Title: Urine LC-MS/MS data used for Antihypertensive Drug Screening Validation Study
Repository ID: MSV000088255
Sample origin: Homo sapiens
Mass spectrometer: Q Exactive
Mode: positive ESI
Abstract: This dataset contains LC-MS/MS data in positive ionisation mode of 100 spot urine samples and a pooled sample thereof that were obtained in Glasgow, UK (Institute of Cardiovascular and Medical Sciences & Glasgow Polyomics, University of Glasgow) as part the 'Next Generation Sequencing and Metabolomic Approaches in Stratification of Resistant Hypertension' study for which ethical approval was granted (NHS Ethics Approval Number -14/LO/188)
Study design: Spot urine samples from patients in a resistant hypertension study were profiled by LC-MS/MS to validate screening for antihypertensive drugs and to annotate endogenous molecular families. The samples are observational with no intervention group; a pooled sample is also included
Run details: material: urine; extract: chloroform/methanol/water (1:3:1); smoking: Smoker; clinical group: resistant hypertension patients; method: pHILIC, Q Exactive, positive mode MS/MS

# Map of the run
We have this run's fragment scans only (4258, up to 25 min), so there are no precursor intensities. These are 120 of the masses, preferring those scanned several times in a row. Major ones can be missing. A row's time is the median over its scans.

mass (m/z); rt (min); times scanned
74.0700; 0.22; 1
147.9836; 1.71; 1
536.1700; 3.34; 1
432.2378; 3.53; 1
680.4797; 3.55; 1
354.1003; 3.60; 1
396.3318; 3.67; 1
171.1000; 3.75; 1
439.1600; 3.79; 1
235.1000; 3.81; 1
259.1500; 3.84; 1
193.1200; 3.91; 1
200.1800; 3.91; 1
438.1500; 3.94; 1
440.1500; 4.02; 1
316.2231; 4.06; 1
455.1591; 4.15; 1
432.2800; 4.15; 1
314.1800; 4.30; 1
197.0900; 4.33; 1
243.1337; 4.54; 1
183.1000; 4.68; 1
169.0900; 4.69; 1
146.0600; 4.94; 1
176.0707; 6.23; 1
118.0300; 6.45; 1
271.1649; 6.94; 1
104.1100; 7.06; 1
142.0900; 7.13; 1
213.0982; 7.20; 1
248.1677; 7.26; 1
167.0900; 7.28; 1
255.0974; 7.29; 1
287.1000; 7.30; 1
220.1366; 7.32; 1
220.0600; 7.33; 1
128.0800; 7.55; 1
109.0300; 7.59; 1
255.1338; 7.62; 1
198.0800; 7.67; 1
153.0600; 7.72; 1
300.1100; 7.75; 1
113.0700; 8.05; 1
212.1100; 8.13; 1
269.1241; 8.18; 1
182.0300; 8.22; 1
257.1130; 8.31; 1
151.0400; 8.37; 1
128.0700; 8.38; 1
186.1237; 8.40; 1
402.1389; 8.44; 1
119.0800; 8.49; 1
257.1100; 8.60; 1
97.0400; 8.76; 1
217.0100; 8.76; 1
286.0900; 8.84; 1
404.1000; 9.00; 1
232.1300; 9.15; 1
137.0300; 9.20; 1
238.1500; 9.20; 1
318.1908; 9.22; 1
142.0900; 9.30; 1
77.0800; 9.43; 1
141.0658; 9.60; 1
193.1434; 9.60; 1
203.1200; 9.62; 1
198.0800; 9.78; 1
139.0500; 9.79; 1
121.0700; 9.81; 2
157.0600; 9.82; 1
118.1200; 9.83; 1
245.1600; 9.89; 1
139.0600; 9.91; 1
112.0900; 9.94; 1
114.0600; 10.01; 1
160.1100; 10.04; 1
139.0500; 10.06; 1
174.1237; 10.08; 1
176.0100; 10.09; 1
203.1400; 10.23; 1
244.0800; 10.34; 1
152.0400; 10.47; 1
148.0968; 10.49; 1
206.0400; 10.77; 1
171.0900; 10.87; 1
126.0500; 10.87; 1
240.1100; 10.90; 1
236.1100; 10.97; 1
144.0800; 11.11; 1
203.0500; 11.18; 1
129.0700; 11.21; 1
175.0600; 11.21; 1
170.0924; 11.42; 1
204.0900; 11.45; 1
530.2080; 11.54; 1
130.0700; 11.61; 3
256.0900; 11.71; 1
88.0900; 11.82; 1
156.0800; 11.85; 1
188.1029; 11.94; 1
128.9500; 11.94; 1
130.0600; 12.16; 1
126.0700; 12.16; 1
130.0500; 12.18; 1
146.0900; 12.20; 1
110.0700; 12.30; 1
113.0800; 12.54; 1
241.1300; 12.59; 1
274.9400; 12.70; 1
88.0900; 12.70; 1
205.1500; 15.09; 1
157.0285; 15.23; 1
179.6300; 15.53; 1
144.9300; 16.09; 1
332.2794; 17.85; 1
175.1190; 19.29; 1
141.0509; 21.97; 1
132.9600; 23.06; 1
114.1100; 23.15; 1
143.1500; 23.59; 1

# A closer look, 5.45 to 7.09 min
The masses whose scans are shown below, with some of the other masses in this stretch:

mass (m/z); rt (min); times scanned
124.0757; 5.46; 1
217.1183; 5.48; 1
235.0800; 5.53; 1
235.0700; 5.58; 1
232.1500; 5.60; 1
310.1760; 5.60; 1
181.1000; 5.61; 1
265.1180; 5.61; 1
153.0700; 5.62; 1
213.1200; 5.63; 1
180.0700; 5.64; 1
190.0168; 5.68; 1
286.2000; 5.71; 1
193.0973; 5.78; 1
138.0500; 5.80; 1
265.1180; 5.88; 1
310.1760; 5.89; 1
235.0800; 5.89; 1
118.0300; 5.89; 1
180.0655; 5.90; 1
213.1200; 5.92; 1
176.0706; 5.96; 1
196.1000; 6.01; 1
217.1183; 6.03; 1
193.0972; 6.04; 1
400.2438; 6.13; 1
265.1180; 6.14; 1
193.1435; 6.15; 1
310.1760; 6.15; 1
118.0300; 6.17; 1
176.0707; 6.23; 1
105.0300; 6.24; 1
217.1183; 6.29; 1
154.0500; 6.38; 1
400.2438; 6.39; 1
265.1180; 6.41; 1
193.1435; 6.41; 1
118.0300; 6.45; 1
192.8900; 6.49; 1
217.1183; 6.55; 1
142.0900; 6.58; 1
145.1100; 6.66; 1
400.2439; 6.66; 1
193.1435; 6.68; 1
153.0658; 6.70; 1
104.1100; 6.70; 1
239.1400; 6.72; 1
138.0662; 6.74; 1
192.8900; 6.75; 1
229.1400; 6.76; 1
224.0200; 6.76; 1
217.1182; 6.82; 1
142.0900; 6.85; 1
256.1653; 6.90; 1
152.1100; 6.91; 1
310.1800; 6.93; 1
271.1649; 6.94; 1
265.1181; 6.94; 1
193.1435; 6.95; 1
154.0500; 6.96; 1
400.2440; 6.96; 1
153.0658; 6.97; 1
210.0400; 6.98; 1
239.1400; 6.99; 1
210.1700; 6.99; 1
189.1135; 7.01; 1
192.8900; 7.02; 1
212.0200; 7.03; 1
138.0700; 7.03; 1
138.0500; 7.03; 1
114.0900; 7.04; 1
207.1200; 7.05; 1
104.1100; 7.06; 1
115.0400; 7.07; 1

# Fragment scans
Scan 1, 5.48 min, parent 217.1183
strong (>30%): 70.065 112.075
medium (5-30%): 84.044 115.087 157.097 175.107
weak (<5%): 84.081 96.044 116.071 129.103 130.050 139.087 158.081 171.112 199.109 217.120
2,5-Bis(acetylamino)pentanoic acid, C9H16N2O4, [M+H]+, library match (level 2). SMILES CC(=O)NCCCC(NC(C)=O)C(=O)O.
Fragment ions: 70.065 = C4H8N+ | 84.081 = C5H10N+ | 112.075 = C6H10NO+ | 115.087 = C5H11N2O+ | 116.071 = C5H10NO2+ | 129.103 = C6H13N2O+ | 139.087 = C7H11N2O+ | 157.097 = C7H13N2O2+ | 158.081 = C7H12NO3+ | 171.112 = C8H15N2O2+ | 175.107 = C7H15N2O3+ | 199.109 = C9H15N2O3+ | 217.120 = C9H17N2O4+ (precursor)

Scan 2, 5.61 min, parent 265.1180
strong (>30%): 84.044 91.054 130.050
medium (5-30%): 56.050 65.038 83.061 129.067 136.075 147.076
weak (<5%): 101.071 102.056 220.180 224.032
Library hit: Phenylacetylglutamine; C13H16N2O4; [M+H]+; NC(=O)CCC(NC(=O)Cc1ccccc1)C(=O)O. Isomers are not excluded.
Fragment ions: 56.050 = C3H6N+ | 65.038 = C5H5+ | 83.061 = C4H7N2+ | 84.044 = C4H6NO+ | 91.054 = C7H7+ benzyl/tropylium | 101.071 = C4H9N2O+ | 102.056 = C4H8NO2+ | 129.067 = C5H9N2O2+ | 130.050 = C5H8NO3+ | 136.075 = C8H10NO+ | 147.076 = C5H11N2O3+

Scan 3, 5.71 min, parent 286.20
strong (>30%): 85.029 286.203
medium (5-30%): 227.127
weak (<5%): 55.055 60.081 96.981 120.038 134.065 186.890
Level 3: CAR 8:1 | C15H27NO4 | [M+H]+. The chain is known only by its carbons and double bonds.
Fragment ions: 60.081 = C3H10N+ | 85.029 = C4H5O2+ | 286.203 = C15H28NO4+ (precursor)

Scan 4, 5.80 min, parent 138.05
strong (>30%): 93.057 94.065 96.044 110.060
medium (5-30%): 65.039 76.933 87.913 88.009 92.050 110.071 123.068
Fragments with one fitting formula: 65.039 C5H5+.

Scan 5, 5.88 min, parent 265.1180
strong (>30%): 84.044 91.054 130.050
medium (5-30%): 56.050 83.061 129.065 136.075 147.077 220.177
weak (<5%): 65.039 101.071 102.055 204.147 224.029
Phenylacetylglutamine, C13H16N2O4, [M+H]+, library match (level 2). SMILES NC(=O)CCC(NC(=O)Cc1ccccc1)C(=O)O.
Fragment ions: 56.050 = C3H6N+ | 65.039 = C5H5+ | 83.061 = C4H7N2+ | 84.044 = C4H6NO+ | 91.054 = C7H7+ benzyl/tropylium | 101.071 = C4H9N2O+ | 102.055 = C4H8NO2+ | 129.065 = C5H9N2O2+ | 130.050 = C5H8NO3+ | 136.075 = C8H10NO+ | 147.077 = C5H11N2O3+

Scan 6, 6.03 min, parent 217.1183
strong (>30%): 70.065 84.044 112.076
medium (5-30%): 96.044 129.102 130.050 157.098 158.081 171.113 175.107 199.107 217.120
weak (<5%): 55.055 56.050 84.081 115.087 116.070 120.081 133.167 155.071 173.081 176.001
[M+H]+ of C9H16N2O4. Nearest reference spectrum 2,5-Bis(acetylamino)pentanoic acid, CC(=O)NCCCC(NC(C)=O)C(=O)O; the fit is partial, so an isomer is as likely.
Fragment ions: 56.050 = C3H6N+ | 70.065 = C4H8N+ | 84.081 = C5H10N+ | 112.076 = C6H10NO+ | 115.087 = C5H11N2O+ | 116.070 = C5H10NO2+ | 129.102 = C6H13N2O+ | 130.050 = C5H8NO3+ | 155.071 = C8H11O3+ | 157.098 = C7H13N2O2+ | 158.081 = C7H12NO3+ | 171.113 = C8H15N2O2+ | 173.081 = C8H13O4+ | 175.107 = C7H15N2O3+ | 199.107 = C9H15N2O3+ | 217.120 = C9H17N2O4+ (precursor)

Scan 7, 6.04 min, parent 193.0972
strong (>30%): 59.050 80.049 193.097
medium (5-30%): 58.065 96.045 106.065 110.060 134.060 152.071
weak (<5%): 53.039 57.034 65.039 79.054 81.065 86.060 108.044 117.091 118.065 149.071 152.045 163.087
C10H12N2O2, [M+H]+: 3-Hydroxycotinine or an isomer (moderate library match). CN1C(=O)C(O)CC1c1cccnc1.
Fragment ions: 53.039 = C4H5+ | 58.065 = C3H8N+ | 79.054 = C6H7+ | 80.049 = C5H6N+ | 86.060 = C4H8NO+ | 106.065 = C7H8N+ | 108.044 = C6H6NO+ | 118.065 = C8H8N+ | 134.060 = C8H8NO+ | 149.071 = C8H9N2O+ | 193.097 = C10H13N2O2+ (precursor)

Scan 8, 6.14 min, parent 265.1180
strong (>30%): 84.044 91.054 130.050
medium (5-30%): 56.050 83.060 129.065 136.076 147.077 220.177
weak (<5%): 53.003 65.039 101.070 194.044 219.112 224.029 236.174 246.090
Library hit: Phenylacetylglutamine; C13H16N2O4; [M+H]+; O=C(Cc1ccccc1)NC(CCC(N)=O)C(=O)O.
Fragment ions: 56.050 = C3H6N+ | 65.039 = C5H5+ | 83.060 = C4H7N2+ | 84.044 = C4H6NO+ | 91.054 = C7H7+ benzyl/tropylium | 101.070 = C4H9N2O+ | 129.065 = C5H9N2O2+ | 130.050 = C5H8NO3+ | 136.076 = C8H10NO+ | 147.077 = C5H11N2O3+

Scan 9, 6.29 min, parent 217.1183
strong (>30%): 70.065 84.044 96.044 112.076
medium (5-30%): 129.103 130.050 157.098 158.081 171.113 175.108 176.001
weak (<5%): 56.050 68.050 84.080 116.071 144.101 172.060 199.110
Level 3: C9H16N2O4 | [M+H]+ | 2,5-Bis(acetylamino)pentanoic acid or isomer | CC(=O)NCCCC(NC(C)=O)C(=O)O.
Fragment ions: 70.065 = C4H8N+ | 84.080 = C5H10N+ | 112.076 = C6H10NO+ | 116.071 = C5H10NO2+ | 129.103 = C6H13N2O+ | 144.101 = C7H14NO2+ | 157.098 = C7H13N2O2+ | 158.081 = C7H12NO3+ | 171.113 = C8H15N2O2+ | 175.108 = C7H15N2O3+

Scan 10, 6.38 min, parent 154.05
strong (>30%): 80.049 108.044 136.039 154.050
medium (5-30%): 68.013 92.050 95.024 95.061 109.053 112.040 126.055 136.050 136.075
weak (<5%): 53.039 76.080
Tentative: 5-Aminosalicylic acid (C7H7NO3, [M+H]+), Nc1ccc(O)c(C(=O)O)c1, or a close isomer. The spectrum does not separate it from 3-Hydroxyanthranilic acid (Nc1c(O)cccc1C(=O)O).
Fragment ions: 53.039 = C4H5+ | 80.049 = C5H6N+ | 92.050 = C6H6N+ | 108.044 = C6H6NO+ | 136.039 = C7H6NO2+ | 154.050 = C7H8NO3+ (precursor)

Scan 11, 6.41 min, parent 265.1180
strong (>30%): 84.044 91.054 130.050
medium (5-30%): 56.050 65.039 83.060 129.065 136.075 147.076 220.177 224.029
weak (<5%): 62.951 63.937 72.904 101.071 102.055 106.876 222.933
[M+H]+, C13H16N2O4, C(=O)(O)C(CCC(N)=O)NC(=O)Cc1ccccc1, Phenylacetylglutamine [level 2].
Fragment ions: 56.050 = C3H6N+ | 65.039 = C5H5+ | 83.060 = C4H7N2+ | 84.044 = C4H6NO+ | 91.054 = C7H7+ benzyl/tropylium | 101.071 = C4H9N2O+ | 102.055 = C4H8NO2+ | 129.065 = C5H9N2O2+ | 130.050 = C5H8NO3+ | 136.075 = C8H10NO+ | 147.076 = C5H11N2O3+

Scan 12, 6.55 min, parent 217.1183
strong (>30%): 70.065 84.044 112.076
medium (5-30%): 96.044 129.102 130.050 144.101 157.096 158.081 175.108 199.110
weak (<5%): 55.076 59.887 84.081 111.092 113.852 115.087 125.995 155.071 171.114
Tentative: 2,5-Bis(acetylamino)pentanoic acid (C9H16N2O4, [M+H]+), CC(=O)NCCCC(NC(C)=O)C(=O)O, or a close isomer.
Fragment ions: 70.065 = C4H8N+ | 84.081 = C5H10N+ | 112.076 = C6H10NO+ | 115.087 = C5H11N2O+ | 129.102 = C6H13N2O+ | 144.101 = C7H14NO2+ | 157.096 = C7H13N2O2+ | 158.081 = C7H12NO3+ | 171.114 = C8H15N2O2+ | 175.108 = C7H15N2O3+

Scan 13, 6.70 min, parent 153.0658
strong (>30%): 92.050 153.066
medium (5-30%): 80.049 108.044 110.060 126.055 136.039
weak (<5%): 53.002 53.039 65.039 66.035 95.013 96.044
[M+H]+ of C7H8N2O2; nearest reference Cn1ccc(=O)c(C(=N)O)c1, or a close isomer.
Fragment ions: 53.002 = C3HO+ | 53.039 = C4H5+ | 80.049 = C5H6N+ | 92.050 = C6H6N+ | 95.013 = C5H3O2+ | 108.044 = C6H6NO+ | 136.039 = C7H6NO2+ | 153.066 = C7H9N2O2+ (precursor)

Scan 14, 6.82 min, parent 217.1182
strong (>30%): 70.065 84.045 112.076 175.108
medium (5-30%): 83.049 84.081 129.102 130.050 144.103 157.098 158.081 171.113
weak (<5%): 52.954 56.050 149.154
Level 3: C9H16N2O4 | [M+H]+ | 2,5-Bis(acetylamino)pentanoic acid or isomer | CC(=O)NCCCC(NC(C)=O)C(=O)O.
Fragment ions: 70.065 = C4H8N+ | 84.081 = C5H10N+ | 112.076 = C6H10NO+ | 129.102 = C6H13N2O+ | 144.103 = C7H14NO2+ | 157.098 = C7H13N2O2+ | 158.081 = C7H12NO3+ | 171.113 = C8H15N2O2+ | 175.108 = C7H15N2O3+

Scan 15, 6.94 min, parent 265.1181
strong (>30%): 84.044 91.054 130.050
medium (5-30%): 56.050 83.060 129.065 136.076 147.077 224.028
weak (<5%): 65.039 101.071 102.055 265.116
Neutral formula C13H16N2O4 ([M+H]+); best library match Phenylacetylglutamine, SMILES C(CC(N)=O)C(NC(=O)Cc1ccccc1)C(=O)O.
Fragment ions: 56.050 = C3H6N+ | 65.039 = C5H5+ | 83.060 = C4H7N2+ | 84.044 = C4H6NO+ | 91.054 = C7H7+ benzyl/tropylium | 101.071 = C4H9N2O+ | 102.055 = C4H8NO2+ | 129.065 = C5H9N2O2+ | 130.050 = C5H8NO3+ | 136.076 = C8H10NO+ | 147.077 = C5H11N2O3+ | 265.116 = C13H17N2O4+ (precursor)

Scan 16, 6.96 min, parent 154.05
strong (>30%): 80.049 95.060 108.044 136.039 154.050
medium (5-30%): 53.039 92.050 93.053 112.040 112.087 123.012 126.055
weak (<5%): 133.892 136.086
C7H7NO3, [M+H]+: 3-Hydroxyanthranilic acid or an isomer (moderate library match). c1ccc(O)c(N)c1C(=O)O The isomer 5-Aminosalicylic acid (Nc1ccc(O)c(C(=O)O)c1) fits about as well.
Fragment ions: 53.039 = C4H5+ | 80.049 = C5H6N+ | 108.044 = C6H6NO+ | 126.055 = C6H8NO2+ | 136.039 = C7H6NO2+ | 154.050 = C7H8NO3+ (precursor)

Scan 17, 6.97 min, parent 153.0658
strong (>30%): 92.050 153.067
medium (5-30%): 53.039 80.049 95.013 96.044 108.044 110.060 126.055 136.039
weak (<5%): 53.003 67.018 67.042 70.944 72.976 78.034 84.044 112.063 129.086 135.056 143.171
[M+H]+ of C7H8N2O2; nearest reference Cn1ccc(=O)c(C(=N)O)c1, or a close isomer.
Fragment ions: 53.003 = C3HO+ | 53.039 = C4H5+ | 67.018 = C4H3O+ | 78.034 = C5H4N+ | 80.049 = C5H6N+ | 84.044 = C4H6NO+ | 92.050 = C6H6N+ | 95.013 = C5H3O2+ | 108.044 = C6H6NO+ | 136.039 = C7H6NO2+ | 153.067 = C7H9N2O2+ (precursor)

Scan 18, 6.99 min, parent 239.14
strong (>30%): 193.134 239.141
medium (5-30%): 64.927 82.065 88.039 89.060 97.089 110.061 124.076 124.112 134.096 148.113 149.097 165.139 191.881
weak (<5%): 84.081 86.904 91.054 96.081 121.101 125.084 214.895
Fragments with one fitting formula: 165.139 C10H17N2+, 148.113 C10H14N+, 134.096 C9H12N+, 124.112 C8H14N+, 124.076 C7H10NO+, 89.060 C4H9O2+, 88.039 C3H6NO2+, 82.065 C5H8N+.

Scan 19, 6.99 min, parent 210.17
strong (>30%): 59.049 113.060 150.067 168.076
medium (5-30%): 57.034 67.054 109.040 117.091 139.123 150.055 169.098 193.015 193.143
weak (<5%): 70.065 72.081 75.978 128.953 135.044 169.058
Fragments with one fitting formula: 139.123 C8H15N2+.

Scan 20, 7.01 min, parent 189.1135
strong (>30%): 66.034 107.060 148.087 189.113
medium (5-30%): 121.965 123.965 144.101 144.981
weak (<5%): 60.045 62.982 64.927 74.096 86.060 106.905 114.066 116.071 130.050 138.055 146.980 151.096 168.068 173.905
Fragments with one fitting formula: 148.087 C8H10N3+, 107.060 C6H7N2+, 66.034 C4H4N+.

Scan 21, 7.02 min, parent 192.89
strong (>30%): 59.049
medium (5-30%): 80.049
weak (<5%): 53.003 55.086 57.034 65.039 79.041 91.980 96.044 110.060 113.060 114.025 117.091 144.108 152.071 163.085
Unknown.

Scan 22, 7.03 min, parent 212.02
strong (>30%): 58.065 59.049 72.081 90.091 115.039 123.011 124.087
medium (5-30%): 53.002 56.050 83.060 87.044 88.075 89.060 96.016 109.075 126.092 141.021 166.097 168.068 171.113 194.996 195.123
Fragments with one fitting formula: 88.075 C4H10NO+.

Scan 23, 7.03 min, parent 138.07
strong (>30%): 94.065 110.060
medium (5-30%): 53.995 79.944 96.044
Unknown.

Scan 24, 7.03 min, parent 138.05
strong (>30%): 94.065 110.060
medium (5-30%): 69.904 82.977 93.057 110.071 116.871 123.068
No confident match or formula.

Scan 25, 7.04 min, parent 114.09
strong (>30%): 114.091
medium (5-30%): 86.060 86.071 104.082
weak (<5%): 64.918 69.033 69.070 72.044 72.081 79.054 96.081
Fragments with one fitting formula: 96.081 C6H10N+, 86.071 C3H8N3+, 86.060 C4H8NO+, 72.081 C4H10N+, 72.044 C3H6NO+, 69.070 C5H9+, 69.033 C4H5O+.

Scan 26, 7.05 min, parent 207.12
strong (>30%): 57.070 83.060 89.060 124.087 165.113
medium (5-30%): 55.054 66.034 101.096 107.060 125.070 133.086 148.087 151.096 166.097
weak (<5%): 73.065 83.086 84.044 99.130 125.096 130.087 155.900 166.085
Fragments with one fitting formula: 133.086 C6H13O3+, 125.070 C6H9N2O+, 124.087 C6H10N3+, 83.060 C4H7N2+, 66.034 C4H4N+, 57.070 C4H9+, 55.054 C4H7+.

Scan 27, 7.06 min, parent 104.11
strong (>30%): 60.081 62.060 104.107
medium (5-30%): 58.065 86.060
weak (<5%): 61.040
Not annotated.

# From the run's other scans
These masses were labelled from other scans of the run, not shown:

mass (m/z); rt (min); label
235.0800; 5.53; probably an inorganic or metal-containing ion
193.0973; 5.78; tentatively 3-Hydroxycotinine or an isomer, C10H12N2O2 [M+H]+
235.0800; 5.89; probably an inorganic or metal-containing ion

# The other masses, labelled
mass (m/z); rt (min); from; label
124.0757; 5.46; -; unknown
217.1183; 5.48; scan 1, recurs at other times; putatively 2,5-Bis(acetylamino)pentanoic acid, C9H16N2O4 [M+H]+ (perhaps background, or a peak's tail)
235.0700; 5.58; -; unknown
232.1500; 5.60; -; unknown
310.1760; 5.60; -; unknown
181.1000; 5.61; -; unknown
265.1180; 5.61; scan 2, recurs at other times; putatively Phenylacetylglutamine, C13H16N2O4 [M+H]+ (perhaps background, or a peak's tail)
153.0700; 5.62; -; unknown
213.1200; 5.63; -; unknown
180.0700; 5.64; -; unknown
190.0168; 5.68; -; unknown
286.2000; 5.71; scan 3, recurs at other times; CAR 8:1, C15H27NO4 [M+H]+ (perhaps background, or a peak's tail)
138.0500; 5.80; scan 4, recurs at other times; unknown (perhaps background, or a peak's tail)
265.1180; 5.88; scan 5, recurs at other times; putatively Phenylacetylglutamine, C13H16N2O4 [M+H]+ (perhaps background, or a peak's tail)
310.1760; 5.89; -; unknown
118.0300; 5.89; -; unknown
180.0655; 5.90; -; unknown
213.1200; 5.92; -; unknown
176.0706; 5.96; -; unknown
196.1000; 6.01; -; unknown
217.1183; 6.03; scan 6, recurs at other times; tentatively 2,5-Bis(acetylamino)pentanoic acid or an isomer, C9H16N2O4 [M+H]+ (perhaps background, or a peak's tail)
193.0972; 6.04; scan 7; tentatively 3-Hydroxycotinine or an isomer, C10H12N2O2 [M+H]+
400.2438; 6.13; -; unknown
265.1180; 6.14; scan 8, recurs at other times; putatively Phenylacetylglutamine, C13H16N2O4 [M+H]+ (perhaps background, or a peak's tail)
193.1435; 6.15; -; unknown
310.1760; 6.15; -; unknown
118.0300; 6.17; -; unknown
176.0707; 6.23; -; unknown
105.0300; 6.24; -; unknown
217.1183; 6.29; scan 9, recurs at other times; tentatively 2,5-Bis(acetylamino)pentanoic acid or an isomer, C9H16N2O4 [M+H]+ (perhaps background, or a peak's tail)
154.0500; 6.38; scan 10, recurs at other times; tentatively 5-Aminosalicylic acid or an isomer, C7H7NO3 [M+H]+ (perhaps background, or a peak's tail)
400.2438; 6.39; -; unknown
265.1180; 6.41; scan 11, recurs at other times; putatively Phenylacetylglutamine, C13H16N2O4 [M+H]+ (perhaps background, or a peak's tail)
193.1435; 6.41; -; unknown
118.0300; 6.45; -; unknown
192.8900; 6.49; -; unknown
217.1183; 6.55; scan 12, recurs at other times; tentatively 2,5-Bis(acetylamino)pentanoic acid or an isomer, C9H16N2O4 [M+H]+ (perhaps background, or a peak's tail)
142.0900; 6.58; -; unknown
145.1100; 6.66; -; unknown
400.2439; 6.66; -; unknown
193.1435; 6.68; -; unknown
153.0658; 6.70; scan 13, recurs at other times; tentatively Cn1ccc(=O)c(C(=N)O)c1 or an isomer, C7H8N2O2 [M+H]+ (perhaps background, or a peak's tail)
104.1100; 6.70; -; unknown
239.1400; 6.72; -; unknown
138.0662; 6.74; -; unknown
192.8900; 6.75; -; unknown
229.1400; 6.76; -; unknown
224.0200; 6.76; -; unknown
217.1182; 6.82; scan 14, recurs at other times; tentatively 2,5-Bis(acetylamino)pentanoic acid or an isomer, C9H16N2O4 [M+H]+ (perhaps background, or a peak's tail)
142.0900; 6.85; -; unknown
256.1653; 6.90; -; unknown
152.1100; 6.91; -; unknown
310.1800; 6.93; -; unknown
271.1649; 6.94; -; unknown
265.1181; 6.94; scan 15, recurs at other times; putatively Phenylacetylglutamine, C13H16N2O4 [M+H]+ (perhaps background, or a peak's tail)
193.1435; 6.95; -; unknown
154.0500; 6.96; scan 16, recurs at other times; tentatively 3-Hydroxyanthranilic acid or an isomer, C7H7NO3 [M+H]+ (perhaps background, or a peak's tail)
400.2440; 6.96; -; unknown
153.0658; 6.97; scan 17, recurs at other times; tentatively Cn1ccc(=O)c(C(=N)O)c1 or an isomer, C7H8N2O2 [M+H]+ (perhaps background, or a peak's tail)
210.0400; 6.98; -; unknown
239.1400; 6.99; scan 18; unknown
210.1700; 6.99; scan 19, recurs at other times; unknown (perhaps background, or a peak's tail)
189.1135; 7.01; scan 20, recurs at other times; unknown (perhaps background, or a peak's tail)
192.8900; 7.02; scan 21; unknown
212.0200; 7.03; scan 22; unknown
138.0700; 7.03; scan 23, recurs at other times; unknown (perhaps background, or a peak's tail)
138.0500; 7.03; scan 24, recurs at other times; unknown (perhaps background, or a peak's tail)
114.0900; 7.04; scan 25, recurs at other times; unknown (perhaps background, or a peak's tail)
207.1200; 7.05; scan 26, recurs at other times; unknown (perhaps background, or a peak's tail)
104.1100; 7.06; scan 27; unknown
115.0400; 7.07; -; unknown